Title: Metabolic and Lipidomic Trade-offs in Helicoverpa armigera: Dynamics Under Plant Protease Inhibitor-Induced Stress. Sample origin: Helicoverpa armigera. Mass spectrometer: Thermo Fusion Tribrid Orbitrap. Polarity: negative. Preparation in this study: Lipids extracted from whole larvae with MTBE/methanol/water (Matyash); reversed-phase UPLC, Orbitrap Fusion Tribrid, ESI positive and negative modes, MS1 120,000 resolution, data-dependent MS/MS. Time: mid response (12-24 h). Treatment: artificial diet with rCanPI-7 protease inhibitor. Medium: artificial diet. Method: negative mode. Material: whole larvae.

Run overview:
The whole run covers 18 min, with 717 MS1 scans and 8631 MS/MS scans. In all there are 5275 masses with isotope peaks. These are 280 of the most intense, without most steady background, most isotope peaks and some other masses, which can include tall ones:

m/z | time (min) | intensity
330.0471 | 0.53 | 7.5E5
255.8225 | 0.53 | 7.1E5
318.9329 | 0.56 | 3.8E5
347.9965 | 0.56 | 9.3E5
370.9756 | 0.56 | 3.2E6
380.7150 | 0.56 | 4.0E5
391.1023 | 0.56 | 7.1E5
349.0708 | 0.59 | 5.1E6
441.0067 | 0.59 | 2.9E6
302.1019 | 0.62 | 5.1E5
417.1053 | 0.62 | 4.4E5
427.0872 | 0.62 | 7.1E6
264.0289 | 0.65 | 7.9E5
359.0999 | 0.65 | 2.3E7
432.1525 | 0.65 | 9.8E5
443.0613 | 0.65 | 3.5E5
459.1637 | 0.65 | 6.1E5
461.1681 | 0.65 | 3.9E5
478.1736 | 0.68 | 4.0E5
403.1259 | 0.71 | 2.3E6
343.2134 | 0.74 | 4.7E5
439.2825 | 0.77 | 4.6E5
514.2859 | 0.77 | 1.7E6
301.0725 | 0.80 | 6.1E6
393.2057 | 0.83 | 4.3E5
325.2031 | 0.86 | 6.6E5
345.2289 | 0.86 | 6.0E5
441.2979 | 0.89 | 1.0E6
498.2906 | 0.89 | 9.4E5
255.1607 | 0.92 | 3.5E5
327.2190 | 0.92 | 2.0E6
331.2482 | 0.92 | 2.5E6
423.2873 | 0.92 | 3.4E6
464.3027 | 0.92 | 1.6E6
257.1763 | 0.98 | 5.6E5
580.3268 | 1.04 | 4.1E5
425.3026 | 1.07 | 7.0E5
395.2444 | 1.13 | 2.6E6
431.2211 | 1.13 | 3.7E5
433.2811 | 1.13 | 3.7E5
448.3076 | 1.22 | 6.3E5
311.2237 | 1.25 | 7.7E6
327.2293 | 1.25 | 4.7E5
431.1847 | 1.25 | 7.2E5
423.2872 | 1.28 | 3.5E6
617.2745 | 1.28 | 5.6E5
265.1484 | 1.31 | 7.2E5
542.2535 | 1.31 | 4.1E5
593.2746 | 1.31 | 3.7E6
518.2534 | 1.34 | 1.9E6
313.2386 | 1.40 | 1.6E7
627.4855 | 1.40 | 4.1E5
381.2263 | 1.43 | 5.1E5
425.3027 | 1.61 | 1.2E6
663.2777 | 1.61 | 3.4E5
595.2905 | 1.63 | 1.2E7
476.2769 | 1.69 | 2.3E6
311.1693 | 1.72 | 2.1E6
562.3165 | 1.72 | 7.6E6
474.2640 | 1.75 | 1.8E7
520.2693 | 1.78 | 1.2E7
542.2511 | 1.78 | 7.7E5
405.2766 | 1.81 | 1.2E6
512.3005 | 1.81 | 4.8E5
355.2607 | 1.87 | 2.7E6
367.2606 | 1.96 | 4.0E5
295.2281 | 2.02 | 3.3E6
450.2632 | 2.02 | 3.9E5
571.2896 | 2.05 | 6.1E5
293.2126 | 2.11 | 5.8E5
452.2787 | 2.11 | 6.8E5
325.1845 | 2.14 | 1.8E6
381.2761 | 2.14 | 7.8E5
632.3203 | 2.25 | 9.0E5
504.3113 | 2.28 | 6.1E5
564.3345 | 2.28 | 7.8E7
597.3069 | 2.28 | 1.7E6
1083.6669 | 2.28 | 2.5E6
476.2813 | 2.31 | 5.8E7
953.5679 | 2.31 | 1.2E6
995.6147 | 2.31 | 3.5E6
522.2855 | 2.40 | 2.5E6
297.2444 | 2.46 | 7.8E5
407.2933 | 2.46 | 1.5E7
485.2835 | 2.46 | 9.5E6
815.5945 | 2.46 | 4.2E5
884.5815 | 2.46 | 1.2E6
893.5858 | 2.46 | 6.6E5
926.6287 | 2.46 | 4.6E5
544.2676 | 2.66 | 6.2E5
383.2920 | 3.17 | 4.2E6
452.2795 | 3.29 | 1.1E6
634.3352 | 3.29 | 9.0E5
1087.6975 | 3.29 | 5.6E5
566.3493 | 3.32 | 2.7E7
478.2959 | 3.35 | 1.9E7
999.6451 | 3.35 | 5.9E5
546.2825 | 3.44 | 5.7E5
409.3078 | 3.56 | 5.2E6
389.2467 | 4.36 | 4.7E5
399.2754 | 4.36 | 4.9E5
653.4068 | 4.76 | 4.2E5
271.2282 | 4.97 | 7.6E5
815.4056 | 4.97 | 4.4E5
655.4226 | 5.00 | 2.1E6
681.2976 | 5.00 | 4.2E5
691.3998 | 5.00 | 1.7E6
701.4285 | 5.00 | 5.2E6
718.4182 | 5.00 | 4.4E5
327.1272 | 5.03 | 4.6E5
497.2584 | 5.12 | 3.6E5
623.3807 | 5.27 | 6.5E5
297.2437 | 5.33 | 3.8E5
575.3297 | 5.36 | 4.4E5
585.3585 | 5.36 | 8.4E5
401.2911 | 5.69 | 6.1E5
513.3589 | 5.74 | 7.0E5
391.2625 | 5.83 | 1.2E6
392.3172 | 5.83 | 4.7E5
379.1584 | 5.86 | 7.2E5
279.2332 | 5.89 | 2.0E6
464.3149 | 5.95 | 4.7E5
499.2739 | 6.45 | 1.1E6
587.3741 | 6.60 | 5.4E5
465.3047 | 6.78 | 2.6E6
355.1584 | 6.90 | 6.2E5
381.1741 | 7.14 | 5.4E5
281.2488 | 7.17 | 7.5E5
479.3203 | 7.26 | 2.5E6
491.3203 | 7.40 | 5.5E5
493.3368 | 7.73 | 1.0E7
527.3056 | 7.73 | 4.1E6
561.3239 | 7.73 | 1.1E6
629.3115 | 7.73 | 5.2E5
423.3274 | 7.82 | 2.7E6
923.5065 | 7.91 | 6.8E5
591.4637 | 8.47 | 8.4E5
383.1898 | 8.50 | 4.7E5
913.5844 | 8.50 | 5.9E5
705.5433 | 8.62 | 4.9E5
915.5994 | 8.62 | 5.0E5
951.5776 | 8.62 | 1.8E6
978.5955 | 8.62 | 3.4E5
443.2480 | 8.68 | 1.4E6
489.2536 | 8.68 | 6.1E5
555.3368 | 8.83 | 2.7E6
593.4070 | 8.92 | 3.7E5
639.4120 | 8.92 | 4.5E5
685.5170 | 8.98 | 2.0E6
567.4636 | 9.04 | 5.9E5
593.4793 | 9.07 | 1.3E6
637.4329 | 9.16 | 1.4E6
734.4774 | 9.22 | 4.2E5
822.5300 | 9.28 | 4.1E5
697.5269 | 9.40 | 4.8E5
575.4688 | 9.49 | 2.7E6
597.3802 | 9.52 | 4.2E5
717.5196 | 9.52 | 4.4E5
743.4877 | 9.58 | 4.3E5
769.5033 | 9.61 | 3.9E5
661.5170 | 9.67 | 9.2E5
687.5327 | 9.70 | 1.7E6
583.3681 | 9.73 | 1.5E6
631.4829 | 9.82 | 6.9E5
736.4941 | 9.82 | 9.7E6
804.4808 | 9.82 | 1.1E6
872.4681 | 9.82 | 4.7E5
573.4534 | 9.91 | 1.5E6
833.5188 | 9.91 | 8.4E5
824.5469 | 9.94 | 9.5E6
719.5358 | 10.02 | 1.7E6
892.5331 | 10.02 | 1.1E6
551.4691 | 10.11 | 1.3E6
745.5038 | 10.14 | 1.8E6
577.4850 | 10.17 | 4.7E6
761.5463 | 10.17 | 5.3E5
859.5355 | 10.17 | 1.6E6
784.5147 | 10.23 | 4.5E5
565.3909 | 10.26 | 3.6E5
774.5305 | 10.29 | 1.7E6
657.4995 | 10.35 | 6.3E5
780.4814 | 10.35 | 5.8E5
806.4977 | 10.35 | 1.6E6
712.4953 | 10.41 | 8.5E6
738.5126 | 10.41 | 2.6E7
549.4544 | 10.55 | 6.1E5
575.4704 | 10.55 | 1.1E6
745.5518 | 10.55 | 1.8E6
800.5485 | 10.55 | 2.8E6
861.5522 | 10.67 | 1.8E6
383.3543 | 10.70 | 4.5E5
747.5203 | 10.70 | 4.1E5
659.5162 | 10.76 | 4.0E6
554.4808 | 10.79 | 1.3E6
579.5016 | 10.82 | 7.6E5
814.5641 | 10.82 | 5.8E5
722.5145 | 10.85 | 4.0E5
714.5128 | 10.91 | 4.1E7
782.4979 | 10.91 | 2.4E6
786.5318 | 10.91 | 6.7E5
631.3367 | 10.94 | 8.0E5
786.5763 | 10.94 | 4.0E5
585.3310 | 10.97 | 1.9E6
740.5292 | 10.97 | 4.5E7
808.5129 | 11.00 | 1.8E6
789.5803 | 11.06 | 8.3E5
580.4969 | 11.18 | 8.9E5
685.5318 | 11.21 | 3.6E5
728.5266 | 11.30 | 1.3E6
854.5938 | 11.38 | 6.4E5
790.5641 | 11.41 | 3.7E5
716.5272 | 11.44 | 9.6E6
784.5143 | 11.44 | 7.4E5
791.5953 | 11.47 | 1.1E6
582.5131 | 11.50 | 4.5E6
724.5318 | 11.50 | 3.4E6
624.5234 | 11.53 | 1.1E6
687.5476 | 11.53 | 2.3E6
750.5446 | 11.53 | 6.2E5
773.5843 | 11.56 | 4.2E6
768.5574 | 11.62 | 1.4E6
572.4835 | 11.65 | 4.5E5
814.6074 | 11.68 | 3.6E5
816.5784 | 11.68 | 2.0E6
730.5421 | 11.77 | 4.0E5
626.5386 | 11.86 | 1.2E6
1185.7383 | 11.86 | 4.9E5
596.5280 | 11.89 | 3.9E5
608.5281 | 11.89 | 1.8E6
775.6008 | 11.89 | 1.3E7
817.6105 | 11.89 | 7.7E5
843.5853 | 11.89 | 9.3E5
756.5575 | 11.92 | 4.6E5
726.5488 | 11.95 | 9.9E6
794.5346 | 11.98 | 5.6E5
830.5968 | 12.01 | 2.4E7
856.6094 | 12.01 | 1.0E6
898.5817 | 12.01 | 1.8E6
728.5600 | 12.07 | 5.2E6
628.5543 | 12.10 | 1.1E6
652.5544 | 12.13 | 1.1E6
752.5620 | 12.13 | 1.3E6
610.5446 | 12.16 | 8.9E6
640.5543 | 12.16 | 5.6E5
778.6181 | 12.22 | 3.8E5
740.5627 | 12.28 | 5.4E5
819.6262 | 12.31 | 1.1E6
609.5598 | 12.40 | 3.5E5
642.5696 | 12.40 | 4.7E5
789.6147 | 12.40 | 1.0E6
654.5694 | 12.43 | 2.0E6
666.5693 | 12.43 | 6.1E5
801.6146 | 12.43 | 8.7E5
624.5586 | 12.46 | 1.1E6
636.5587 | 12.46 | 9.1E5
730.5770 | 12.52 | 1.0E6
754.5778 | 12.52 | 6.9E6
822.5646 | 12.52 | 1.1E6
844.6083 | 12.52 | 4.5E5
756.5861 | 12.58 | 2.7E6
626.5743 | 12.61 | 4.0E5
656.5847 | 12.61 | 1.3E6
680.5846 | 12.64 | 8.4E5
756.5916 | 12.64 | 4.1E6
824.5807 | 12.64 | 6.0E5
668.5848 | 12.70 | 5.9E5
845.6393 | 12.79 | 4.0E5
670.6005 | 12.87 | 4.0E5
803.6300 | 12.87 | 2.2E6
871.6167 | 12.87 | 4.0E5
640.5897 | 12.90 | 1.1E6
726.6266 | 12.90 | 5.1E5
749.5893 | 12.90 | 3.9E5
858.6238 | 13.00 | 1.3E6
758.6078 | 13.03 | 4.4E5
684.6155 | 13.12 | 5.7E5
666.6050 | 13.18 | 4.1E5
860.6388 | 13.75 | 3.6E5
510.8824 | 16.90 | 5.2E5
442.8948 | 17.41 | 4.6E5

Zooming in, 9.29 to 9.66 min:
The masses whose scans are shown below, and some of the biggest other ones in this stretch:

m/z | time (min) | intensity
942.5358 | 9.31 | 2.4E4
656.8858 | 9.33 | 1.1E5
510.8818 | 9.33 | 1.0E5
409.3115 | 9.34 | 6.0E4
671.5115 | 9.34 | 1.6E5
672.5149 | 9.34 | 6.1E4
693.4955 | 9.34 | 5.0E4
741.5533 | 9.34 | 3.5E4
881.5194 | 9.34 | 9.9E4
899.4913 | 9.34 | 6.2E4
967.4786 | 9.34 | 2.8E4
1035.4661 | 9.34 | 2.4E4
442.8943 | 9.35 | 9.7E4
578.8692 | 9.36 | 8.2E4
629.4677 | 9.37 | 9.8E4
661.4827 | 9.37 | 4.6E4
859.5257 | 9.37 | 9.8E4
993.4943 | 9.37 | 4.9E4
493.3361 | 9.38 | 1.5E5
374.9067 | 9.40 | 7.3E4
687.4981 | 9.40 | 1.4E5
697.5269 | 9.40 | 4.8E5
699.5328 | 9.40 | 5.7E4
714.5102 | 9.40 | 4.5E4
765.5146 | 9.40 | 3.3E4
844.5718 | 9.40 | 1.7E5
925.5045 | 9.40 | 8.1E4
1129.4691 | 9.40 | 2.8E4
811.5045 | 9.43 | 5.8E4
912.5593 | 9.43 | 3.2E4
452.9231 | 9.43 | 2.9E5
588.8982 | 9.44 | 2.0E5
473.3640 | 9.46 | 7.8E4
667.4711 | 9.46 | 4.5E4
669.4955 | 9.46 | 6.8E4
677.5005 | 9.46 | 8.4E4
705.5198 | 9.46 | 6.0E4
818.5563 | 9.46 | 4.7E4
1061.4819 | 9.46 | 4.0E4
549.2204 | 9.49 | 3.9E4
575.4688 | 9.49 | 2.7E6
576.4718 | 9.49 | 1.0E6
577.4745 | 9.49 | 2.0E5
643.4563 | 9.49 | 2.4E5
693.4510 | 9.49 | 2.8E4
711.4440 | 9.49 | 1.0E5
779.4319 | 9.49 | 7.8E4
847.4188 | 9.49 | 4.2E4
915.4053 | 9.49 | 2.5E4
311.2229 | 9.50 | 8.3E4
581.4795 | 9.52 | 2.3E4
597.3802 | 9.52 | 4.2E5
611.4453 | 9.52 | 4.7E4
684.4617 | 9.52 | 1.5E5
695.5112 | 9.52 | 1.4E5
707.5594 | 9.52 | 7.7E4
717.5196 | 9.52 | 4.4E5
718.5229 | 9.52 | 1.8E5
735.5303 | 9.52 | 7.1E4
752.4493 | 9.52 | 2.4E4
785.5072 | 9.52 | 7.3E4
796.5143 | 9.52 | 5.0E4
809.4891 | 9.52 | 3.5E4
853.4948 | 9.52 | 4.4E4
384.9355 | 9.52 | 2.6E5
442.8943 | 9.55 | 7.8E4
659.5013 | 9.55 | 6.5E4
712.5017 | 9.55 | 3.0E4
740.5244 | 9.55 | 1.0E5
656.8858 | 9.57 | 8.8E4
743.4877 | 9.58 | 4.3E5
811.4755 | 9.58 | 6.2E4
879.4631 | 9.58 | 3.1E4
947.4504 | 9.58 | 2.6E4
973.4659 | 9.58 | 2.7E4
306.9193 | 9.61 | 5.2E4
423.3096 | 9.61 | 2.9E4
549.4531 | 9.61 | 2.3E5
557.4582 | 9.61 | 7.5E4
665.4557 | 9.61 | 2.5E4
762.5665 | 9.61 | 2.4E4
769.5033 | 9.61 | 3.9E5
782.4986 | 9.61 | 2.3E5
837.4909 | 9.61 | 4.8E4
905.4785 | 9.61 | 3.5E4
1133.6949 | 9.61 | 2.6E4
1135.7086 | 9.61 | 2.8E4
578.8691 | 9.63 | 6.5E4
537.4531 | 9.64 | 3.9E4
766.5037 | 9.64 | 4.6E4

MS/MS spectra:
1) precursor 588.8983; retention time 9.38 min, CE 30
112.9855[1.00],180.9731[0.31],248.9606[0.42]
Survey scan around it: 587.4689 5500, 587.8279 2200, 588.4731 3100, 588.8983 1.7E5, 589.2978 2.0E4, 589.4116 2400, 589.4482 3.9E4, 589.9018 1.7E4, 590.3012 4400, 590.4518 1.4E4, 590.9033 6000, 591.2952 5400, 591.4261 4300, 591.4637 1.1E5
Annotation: Reads as inorganic or metal-containing ion. Confidence 0.80.

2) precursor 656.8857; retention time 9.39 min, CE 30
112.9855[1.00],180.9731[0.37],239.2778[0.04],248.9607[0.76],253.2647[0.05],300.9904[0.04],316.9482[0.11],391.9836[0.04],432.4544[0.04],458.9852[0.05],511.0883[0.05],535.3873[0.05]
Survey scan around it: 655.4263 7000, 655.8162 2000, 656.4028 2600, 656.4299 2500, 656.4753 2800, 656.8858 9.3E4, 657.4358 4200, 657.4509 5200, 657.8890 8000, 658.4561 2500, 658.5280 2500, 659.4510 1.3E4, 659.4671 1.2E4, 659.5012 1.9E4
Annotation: Reads as inorganic or metal-containing ion. Confidence 0.80.

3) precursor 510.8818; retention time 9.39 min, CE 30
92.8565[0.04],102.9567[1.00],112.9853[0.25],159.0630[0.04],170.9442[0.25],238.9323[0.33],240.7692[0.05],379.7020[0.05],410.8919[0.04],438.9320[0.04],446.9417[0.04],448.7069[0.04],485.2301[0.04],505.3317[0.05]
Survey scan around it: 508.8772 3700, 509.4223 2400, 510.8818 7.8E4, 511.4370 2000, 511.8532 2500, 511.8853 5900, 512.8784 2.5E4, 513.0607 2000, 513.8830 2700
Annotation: Reads as inorganic or metal-containing ion. Confidence 0.80.

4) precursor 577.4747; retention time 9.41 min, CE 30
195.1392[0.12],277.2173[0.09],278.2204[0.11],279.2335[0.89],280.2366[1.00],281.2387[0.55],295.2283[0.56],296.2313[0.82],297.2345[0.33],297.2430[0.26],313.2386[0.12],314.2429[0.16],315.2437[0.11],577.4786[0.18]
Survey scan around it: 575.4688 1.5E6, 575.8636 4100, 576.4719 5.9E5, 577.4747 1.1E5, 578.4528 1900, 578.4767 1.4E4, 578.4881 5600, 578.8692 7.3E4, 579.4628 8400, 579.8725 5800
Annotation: Ion formula probably C36H63O5-. What was isolated is the M+2 isotope of that ion.

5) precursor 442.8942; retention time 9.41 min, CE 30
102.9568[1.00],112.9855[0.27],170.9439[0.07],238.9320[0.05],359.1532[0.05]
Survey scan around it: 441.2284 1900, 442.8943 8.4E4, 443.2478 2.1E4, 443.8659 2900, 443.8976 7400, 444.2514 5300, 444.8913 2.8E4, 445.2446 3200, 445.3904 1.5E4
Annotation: Reads as inorganic or metal-containing ion. Confidence 0.80.

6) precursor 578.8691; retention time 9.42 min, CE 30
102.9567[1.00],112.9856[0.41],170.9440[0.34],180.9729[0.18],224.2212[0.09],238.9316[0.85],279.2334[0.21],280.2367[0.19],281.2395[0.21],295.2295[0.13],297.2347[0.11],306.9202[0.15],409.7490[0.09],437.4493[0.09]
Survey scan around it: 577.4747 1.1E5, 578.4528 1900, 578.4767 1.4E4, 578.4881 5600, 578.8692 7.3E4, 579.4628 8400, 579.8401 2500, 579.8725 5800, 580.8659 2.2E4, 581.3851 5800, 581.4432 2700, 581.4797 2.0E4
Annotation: Reads as inorganic or metal-containing ion. Confidence 0.80.

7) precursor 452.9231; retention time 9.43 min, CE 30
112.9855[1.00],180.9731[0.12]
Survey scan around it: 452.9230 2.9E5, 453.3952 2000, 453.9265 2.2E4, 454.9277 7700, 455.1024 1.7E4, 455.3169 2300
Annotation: Reads as salt cluster ion (C7H7O14Na6-). Confidence 0.96.

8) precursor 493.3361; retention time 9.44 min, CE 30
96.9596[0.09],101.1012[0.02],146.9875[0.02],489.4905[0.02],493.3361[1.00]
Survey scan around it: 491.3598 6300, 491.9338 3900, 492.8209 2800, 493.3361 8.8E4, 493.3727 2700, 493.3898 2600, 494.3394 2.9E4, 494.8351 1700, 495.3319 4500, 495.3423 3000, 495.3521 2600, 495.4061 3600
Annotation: Tentatively beta-Sitosteryl sulfate, CCC(CCC(C)C1CCC2C3CC=C4CC(OS(=O)(=O)O)CCC4(C)C3CCC12C)C(C)C or a related isomer (C29H50O4S, [M-H]-). Confidence 0.67. Likely class: Steroids and steroid derivatives.
Structure candidates for C29H50O4S [M-H]-, most likely first:
- beta-Sitosteryl sulfate, CCC(CCC(C)C1CCC2C3CC=C4CC(OS(=O)(=O)O)CCC4(C)C3CCC12C)C(C)C 0.40
- CCC(CCC(C)C1CCC2C3=CCC4CC(OS(=O)(=O)O)CCC4(C)C3CCC21C)C(C)C 0.14
- CC(C)CCCC(C)C1CCC2(C)C3CC=C4CC(OS(=O)(=O)O)CCC4(C)C3(C)CCC12C 0.08
- CCC(CCC(C)C1CCC2C3C=CC4CC(OS(=O)(=O)O)CCC4(C)C3CCC12C)C(C)C 0.06
- something else 0.32
Peak assignments:
- 493.3361 precursor
- 96.9596 HO4S-

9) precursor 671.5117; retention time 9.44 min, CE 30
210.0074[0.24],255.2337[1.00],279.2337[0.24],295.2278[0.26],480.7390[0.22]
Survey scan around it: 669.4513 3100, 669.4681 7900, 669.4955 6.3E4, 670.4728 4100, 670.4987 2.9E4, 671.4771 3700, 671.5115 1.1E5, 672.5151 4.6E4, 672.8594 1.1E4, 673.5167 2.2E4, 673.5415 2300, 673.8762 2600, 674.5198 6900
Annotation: Ion C38H71O9-, likely [M+HCOO]- of C37H70O7; structure open. Confidence 0.72.
Peak assignments:
- 295.2278 C18H31O3-
- 279.2337 C18H31O2-
- 255.2337 C16H31O2-

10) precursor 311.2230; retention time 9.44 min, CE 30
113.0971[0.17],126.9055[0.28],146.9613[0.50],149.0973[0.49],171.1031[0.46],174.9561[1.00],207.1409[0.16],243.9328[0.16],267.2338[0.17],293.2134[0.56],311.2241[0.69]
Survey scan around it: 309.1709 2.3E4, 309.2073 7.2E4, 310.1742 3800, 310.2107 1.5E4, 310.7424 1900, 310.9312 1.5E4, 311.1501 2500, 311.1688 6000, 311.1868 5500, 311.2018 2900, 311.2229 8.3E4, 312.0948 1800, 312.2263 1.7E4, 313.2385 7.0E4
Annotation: Ion formula probably C18H31O4-. Possibly formed in the source.

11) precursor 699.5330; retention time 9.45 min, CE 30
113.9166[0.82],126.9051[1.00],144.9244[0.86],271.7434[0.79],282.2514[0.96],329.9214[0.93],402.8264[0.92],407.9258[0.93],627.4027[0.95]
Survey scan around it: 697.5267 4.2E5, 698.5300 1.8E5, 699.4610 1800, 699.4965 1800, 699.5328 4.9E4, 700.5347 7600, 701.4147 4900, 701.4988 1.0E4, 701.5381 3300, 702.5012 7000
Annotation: Reads as inorganic or metal-containing ion. Confidence 0.65.

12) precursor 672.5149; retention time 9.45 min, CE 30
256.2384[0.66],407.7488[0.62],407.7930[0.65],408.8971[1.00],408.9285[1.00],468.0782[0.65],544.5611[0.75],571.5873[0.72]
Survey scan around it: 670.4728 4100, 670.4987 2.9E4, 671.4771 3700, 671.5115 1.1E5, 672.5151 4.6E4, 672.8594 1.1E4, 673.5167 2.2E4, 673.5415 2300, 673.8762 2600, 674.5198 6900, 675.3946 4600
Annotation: Ion formula probably C38H71O9-. What was isolated is the M+1 isotope of that ion.

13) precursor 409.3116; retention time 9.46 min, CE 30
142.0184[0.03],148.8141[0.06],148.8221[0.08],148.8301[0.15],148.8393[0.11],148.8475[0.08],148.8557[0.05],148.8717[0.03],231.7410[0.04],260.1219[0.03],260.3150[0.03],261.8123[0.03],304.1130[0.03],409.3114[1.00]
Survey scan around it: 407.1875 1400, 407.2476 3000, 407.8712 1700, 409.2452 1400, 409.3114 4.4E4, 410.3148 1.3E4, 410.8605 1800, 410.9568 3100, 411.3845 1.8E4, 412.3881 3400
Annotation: Ion formula probably C28H41O2-. A better scan would help confirm this.

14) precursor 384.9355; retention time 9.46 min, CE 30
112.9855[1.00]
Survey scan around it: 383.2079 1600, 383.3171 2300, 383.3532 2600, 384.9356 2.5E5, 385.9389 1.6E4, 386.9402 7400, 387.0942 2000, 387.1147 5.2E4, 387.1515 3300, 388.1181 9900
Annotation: Reads as salt cluster ion (C6O6F9Na2-). Confidence 0.96.

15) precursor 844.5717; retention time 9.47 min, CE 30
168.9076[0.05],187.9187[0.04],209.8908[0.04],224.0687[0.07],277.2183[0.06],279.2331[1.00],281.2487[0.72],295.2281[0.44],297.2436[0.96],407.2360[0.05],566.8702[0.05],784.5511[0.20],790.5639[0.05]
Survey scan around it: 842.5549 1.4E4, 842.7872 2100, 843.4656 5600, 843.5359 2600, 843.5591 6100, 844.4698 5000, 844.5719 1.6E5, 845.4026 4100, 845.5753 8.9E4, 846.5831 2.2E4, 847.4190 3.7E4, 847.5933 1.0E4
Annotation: Probably PC 36:3;O, C44H82NO9P, as [M+HCOO]-. Confidence 0.87.
Peak assignments:
- 790.5639 C42H81NO10P- (C3H2O lost)
- 784.5511 C43H79NO9P- (C2H4O2 lost)
- 407.2360 C23H36O4P-
- 297.2436 C18H33O3-
- 295.2281 C18H31O3-
- 281.2487 C18H33O2-
- 279.2331 C18H31O2-
- 277.2183 C18H29O2-
- 224.0687 C7H15NO5P-

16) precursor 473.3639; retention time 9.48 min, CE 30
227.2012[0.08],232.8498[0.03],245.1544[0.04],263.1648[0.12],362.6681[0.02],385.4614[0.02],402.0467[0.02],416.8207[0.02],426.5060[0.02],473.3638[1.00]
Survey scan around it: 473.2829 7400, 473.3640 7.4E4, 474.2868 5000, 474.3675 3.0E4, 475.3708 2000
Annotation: The ion is C30H49O4-. Confidence 0.97.
Peak assignments:
- 473.3638 precursor
- 263.1648 C16H23O3-
- 245.1544 C16H21O2-
- 227.2012 C14H27O2-

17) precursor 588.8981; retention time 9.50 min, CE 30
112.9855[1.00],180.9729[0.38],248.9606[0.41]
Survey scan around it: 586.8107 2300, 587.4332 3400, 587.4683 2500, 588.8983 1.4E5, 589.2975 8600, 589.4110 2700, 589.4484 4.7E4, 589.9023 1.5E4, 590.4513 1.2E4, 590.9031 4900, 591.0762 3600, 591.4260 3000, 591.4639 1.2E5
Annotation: Reads as inorganic or metal-containing ion. Confidence 0.80.

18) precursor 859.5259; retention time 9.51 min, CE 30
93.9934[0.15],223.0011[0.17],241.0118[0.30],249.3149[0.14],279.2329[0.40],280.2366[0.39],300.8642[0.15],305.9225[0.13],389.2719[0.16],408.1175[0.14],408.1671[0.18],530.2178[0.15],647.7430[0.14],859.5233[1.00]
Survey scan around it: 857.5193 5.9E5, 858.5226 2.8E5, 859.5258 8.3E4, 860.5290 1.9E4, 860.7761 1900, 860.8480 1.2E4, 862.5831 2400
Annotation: The ion is C45H78O13P-. What was isolated is the M+2 isotope of that ion.

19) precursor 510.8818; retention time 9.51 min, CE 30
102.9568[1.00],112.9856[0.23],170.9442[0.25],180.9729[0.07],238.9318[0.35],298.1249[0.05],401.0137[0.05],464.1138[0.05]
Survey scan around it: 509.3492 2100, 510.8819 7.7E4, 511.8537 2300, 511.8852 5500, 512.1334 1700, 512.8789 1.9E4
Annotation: Reads as inorganic or metal-containing ion. Confidence 0.80.

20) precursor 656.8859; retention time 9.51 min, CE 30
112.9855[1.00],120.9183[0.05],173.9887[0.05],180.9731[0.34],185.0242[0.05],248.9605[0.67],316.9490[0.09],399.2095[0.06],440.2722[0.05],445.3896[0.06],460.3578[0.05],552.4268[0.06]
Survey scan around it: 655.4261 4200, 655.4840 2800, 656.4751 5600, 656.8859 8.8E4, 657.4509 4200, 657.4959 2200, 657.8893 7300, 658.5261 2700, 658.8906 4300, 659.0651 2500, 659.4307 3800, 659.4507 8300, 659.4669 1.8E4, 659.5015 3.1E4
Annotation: Reads as inorganic or metal-containing ion. Confidence 0.80.

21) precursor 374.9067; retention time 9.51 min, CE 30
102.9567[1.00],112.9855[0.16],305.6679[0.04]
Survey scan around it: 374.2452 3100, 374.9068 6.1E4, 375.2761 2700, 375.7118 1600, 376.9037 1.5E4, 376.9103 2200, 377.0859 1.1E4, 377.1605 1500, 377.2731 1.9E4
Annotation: Reads as salt cluster ion (C5H5O10ClNa5-). Confidence 0.97.

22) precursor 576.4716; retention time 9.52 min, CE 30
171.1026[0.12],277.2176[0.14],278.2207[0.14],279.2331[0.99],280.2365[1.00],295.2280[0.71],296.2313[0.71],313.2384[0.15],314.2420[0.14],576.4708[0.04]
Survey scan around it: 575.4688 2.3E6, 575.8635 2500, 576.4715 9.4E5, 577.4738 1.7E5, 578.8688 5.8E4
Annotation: The ion is C36H63O5-. Confidence 0.98. Likely class: Fatty Acyls. What was isolated is the M+1 isotope of that ion.

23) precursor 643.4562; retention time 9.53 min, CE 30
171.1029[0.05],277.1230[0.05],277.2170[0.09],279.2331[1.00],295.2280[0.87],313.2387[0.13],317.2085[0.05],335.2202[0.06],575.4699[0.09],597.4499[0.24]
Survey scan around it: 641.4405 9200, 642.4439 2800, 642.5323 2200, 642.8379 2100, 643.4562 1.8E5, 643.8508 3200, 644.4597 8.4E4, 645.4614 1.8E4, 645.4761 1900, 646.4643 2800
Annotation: The ion is C37H64NaO7-. Another ion of the same compound would help confirm this. Confidence 0.98.
Peak assignments:
- 597.4499 C36H62NaO5- (CH2O2 lost)
- 575.4699 C36H63O5- (CHNaO2 lost)
- 335.2202 C18H32NaO4-
- 317.2085 C18H30NaO3-
- 313.2387 C18H33O4-
- 295.2280 C18H31O3-
- 279.2331 C18H31O2-
- 277.2170 C18H29O2-
- 277.1230 C19H17O2-
- 171.1029 C9H15O3-

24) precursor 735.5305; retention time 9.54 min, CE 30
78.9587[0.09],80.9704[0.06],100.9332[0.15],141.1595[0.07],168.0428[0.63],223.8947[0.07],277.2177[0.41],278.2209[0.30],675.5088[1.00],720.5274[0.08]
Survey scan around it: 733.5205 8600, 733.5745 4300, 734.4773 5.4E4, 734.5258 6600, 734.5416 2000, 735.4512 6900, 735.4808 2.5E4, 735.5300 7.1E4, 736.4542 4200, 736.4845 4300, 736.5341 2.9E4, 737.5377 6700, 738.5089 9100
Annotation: Ion formula probably C38H76N2O9P-. Confidence 0.72.
Peak assignments:
- 675.5088 C36H72N2O7P- (C2H4O2 lost)
- 277.2177 C18H29O2-
- 168.0428 C4H11NO4P-
- 78.9587 O3P-

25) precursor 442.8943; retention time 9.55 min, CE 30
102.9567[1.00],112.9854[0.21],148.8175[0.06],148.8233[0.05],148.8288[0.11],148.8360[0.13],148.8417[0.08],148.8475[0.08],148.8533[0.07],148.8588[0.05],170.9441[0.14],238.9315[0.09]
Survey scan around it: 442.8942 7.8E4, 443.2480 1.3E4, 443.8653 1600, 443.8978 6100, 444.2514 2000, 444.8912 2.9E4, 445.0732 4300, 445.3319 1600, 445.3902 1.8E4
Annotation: Reads as inorganic or metal-containing ion. Confidence 0.80.

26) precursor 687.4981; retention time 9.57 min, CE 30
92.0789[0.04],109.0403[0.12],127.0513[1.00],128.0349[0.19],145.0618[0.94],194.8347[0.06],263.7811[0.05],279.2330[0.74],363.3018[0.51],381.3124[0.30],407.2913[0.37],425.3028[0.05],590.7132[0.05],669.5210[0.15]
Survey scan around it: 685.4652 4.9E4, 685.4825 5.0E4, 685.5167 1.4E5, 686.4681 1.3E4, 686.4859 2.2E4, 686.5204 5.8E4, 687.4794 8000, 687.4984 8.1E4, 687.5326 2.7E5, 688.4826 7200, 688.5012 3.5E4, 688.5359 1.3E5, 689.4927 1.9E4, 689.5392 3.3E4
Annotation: Ranked ion formulas (unconfirmed): C40H67N2O7- 0.21; C37H71N2O7S- 0.08. The spectrum may be mixed.

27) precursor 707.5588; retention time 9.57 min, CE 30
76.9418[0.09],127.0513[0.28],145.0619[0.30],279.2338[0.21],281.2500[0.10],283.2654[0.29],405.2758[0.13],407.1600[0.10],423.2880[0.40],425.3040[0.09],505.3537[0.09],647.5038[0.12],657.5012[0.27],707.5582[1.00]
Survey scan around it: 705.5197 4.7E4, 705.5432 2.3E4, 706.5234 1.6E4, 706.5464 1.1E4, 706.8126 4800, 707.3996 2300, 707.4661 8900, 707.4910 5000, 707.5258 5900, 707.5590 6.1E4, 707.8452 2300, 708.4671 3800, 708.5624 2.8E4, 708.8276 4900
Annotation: Ion formula probably C41H75N2O7-. Confidence 0.73.
Peak assignments:
- 707.5582 precursor
- 657.5012 C40H67NO6-•
- 647.5038 C38H67N2O6- (C3H8O lost)
- 505.3537 C30H49O6-
- 425.3040 C23H41N2O5-
- 423.2880 C23H39N2O5-
- 405.2758 C23H37N2O4-
- 283.2654 C18H35O2-
- 281.2500 C18H33O2-
- 279.2338 C18H31O2-
- 145.0619 C5H9N2O3-
- 127.0513 C5H7N2O2-

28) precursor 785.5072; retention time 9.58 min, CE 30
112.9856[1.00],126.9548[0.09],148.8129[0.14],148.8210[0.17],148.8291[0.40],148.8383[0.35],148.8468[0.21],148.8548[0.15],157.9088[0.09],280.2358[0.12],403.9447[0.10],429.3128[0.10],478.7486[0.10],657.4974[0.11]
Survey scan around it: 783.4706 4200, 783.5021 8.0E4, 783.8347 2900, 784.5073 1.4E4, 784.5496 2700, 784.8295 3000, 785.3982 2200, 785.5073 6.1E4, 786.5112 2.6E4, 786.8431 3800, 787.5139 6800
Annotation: Ion formula probably C40H72F3O11-. Another ion of the same compound would help confirm this. Some main peaks are unassigned, so the spectrum may be mixed.

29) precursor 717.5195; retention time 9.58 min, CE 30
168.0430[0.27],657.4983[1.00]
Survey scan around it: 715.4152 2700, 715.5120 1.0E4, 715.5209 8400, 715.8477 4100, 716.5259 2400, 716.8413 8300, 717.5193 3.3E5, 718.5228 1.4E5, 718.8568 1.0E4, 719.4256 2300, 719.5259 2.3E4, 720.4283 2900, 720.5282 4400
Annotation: [M+HCOO]- of SM 32:2;O2, C37H73N2O6P. Confidence 0.94.
Peak assignments:
- 657.4983 C36H70N2O6P- (C2H4O2 lost)
- 168.0430 C4H11NO4P-

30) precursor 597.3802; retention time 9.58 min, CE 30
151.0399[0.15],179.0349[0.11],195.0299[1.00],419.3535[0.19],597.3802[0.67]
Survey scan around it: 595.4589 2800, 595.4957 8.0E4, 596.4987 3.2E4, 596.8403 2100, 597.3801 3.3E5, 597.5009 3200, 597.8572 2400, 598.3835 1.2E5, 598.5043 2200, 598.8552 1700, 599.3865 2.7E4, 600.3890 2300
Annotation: Ion formula probably C36H53O7-. Another ion of the same compound would help confirm this. Confidence 0.67.
Peak assignments:
- 597.3802 precursor
- 419.3535 C27H47O3-
- 195.0299 C9H7O5-
- 179.0349 C9H7O4-
- 151.0399 C8H7O3-

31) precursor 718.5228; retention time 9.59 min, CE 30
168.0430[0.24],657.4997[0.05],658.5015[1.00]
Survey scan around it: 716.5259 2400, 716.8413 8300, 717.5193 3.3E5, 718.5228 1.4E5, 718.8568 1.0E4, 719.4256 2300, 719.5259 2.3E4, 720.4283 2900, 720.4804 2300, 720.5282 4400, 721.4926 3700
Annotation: Ion formula probably C38H74N2O8P-. What was isolated is the M+1 isotope of that ion.

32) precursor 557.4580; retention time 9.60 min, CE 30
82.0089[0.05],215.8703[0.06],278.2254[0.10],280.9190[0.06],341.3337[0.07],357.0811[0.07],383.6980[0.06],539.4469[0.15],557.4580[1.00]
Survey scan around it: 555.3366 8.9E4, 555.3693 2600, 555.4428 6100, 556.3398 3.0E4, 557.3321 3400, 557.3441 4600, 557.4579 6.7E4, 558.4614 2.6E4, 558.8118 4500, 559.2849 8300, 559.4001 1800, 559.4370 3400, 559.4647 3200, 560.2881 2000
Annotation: Ion formula probably C36H61O4-.

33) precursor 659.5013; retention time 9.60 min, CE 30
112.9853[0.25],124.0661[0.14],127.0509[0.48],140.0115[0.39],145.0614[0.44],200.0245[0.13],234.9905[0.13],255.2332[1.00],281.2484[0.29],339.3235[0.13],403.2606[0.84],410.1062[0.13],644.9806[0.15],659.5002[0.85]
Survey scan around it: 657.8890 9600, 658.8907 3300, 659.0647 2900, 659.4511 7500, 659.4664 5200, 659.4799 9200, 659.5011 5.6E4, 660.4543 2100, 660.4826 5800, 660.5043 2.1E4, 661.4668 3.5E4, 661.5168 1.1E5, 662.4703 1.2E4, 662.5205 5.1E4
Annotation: Ion formula probably C39H67N2O6-. Confidence 0.75.
Peak assignments:
- 659.5002 precursor
- 403.2606 C23H35N2O4-
- 281.2484 C18H33O2-
- 255.2332 C16H31O2-
- 145.0614 C5H9N2O3-
- 140.0115 C6H4O4-•
- 127.0509 C5H7N2O2-

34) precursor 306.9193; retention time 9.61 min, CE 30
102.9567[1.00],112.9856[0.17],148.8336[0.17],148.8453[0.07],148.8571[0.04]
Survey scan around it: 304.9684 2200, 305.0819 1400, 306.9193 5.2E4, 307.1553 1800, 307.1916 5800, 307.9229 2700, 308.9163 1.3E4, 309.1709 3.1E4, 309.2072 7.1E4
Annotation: Reads as inorganic or metal-containing ion. Confidence 0.80.

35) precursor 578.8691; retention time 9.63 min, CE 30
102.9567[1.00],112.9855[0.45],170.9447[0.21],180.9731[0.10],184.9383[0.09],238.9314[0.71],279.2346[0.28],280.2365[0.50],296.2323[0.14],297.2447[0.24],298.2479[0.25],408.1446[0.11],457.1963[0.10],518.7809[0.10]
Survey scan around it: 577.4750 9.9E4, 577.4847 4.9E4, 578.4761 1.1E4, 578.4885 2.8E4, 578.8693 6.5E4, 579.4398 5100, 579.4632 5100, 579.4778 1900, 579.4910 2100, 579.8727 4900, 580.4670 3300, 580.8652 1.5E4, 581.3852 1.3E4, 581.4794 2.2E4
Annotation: Reads as salt cluster ion (C8H8O16ClNa8-). Confidence 0.88.

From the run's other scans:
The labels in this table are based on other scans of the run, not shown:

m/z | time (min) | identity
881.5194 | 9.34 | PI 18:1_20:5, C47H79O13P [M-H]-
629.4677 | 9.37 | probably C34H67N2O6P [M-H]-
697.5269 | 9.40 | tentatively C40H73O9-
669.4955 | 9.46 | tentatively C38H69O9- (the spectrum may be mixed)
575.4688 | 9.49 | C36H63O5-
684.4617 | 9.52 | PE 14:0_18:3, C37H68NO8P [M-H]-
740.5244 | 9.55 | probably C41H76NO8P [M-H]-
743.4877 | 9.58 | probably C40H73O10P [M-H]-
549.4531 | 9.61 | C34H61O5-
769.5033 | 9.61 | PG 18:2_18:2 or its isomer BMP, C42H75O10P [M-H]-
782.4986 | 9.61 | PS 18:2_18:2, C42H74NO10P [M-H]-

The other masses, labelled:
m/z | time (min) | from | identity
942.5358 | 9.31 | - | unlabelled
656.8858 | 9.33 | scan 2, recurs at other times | probably an inorganic or metal-containing ion (perhaps background, or a peak's tail)
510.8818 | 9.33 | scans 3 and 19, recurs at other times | probably an inorganic or metal-containing ion (perhaps background, or a peak's tail)
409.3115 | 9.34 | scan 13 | tentatively C28H41O2-
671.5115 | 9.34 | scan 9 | probably C37H70O7 [M+HCOO]-
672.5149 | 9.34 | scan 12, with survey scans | probably an isotope peak of 671.5115
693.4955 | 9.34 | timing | probably [M-H+HCOONa]- of the molecule that gives 671.5115 (C37H70O7)
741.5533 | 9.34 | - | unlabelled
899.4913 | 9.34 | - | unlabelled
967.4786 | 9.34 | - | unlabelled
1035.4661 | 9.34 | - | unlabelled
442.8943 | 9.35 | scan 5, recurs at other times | probably an inorganic or metal-containing ion (perhaps background, or a peak's tail)
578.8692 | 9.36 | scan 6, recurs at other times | probably an inorganic or metal-containing ion (perhaps background, or a peak's tail)
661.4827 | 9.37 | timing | probably [M+Cl]- of the molecule that gives 671.5115 (C37H70O7)
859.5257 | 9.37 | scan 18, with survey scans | probably an isotope peak of 857.5192
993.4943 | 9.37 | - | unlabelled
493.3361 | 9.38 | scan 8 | tentatively beta-Sitosteryl sulfate or an isomer, C29H50O4S [M-H]-
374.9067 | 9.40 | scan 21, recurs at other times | probably a salt cluster ion (perhaps background, or a peak's tail)
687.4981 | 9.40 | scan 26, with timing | probably [M+Cl]- of the molecule that gives 697.5269 (tentatively C39H72O7)
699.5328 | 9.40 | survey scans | probably an isotope peak of 697.5269
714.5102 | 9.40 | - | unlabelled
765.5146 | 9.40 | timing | probably [M+HCOO+HCOONa]- of the molecule that gives 697.5269 (tentatively C39H72O7)
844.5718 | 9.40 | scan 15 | likely PC 36:3;O, C44H82NO9P [M+HCOO]-
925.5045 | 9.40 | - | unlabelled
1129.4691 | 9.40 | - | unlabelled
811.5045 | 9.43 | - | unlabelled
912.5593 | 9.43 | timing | probably [M+HCOO+HCOONa]- of the molecule that gives 844.5718 (likely PC 36:3;O)
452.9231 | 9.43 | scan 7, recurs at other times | probably a salt cluster ion (perhaps background, or a peak's tail)
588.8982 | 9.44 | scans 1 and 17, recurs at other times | probably an inorganic or metal-containing ion (perhaps background, or a peak's tail)
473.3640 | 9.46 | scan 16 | C30H49O4-
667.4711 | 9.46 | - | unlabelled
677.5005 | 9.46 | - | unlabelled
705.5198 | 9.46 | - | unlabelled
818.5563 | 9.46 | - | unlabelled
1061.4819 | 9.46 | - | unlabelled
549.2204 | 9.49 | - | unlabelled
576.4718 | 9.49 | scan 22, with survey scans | probably an isotope peak of 575.4688
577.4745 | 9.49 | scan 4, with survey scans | probably an isotope peak of 575.4688
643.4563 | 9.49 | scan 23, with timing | probably [M-H+HCOONa]- of the molecule that gives 575.4688 (C36H64O5)
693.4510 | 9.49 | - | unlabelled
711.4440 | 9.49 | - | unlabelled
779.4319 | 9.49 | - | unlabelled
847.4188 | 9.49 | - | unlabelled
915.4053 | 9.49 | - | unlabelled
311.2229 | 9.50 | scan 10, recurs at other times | tentatively C18H31O4- (perhaps background, or a peak's tail)
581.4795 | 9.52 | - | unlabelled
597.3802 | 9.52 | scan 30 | tentatively C36H53O7-
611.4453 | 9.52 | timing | probably [M+Cl]- of the molecule that gives 575.4688 (C36H64O5)
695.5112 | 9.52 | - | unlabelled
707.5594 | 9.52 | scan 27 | tentatively C41H75N2O7-
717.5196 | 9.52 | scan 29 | SM 32:2;O2, C37H73N2O6P [M+HCOO]-
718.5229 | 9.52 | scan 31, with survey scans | probably an isotope peak of 717.5196
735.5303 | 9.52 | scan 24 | tentatively C38H76N2O9P-
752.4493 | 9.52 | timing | probably [M-H+HCOONa]- of the molecule that gives 684.4617 (PE 14:0_18:3)
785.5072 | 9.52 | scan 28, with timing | tentatively C40H72F3O11- (the spectrum may be mixed), though it may just be [M+HCOO+HCOONa]- of the molecule that gives 717.5196 (SM 32:2;O2)
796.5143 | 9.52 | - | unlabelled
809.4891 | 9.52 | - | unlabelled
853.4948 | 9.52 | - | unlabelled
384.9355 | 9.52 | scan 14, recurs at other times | probably a salt cluster ion (perhaps background, or a peak's tail)
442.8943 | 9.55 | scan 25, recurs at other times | probably an inorganic or metal-containing ion (perhaps background, or a peak's tail)
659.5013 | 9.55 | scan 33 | tentatively C39H67N2O6-
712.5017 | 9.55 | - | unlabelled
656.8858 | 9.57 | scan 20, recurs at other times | probably an inorganic or metal-containing ion (perhaps background, or a peak's tail)
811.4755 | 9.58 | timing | probably [M-H+HCOONa]- of the molecule that gives 743.4877 (C40H73O10P)
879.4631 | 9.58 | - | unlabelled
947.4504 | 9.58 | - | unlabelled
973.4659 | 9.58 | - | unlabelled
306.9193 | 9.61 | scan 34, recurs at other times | probably an inorganic or metal-containing ion (perhaps background, or a peak's tail)
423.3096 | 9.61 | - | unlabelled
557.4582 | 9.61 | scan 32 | tentatively C36H61O4-
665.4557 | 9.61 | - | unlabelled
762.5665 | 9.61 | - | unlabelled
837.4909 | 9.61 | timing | probably [M-H+HCOONa]- of the molecule that gives 769.5033 (PG 18:2_18:2 or its isomer BMP)
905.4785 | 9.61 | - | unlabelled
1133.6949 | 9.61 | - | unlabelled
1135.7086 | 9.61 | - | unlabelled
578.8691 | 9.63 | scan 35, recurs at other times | probably a salt cluster ion (perhaps background, or a peak's tail)
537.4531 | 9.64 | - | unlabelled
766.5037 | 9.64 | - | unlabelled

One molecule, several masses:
- At 9.34 min, 3 masses probably come from one molecule, C37H70O7: 671.5115 [M+HCOO]-, 661.4827 [M+Cl]- and 693.4955 [M-H+HCOONa]-.
- At 9.40 min, 2 masses probably come from one molecule, likely PC 36:3;O (C44H82NO9P): 844.5718 [M+HCOO]- and 912.5593 [M+HCOO+HCOONa]-.
- At 9.40 min, 3 masses probably come from one molecule, C39H72O7: 697.5269 [M+HCOO]-, 687.4981 [M+Cl]- and 765.5146 [M+HCOO+HCOONa]-.
- At 9.49 min, 3 masses probably come from one molecule, C36H64O5: 575.4688 [M-H]-, 611.4453 [M+Cl]- and 643.4563 [M-H+HCOONa]-.
- At 9.52 min, 2 masses probably come from one molecule, PE 14:0_18:3 (C37H68NO8P): 684.4617 [M-H]- and 752.4493 [M-H+HCOONa]-.
- At 9.58 min, 2 masses probably come from one molecule, C40H73O10P: 743.4877 [M-H]- and 811.4755 [M-H+HCOONa]-.
- At 9.61 min, 2 masses probably come from one molecule, PG 18:2_18:2 or its isomer BMP (C42H75O10P): 769.5033 [M-H]- and 837.4909 [M-H+HCOONa]-.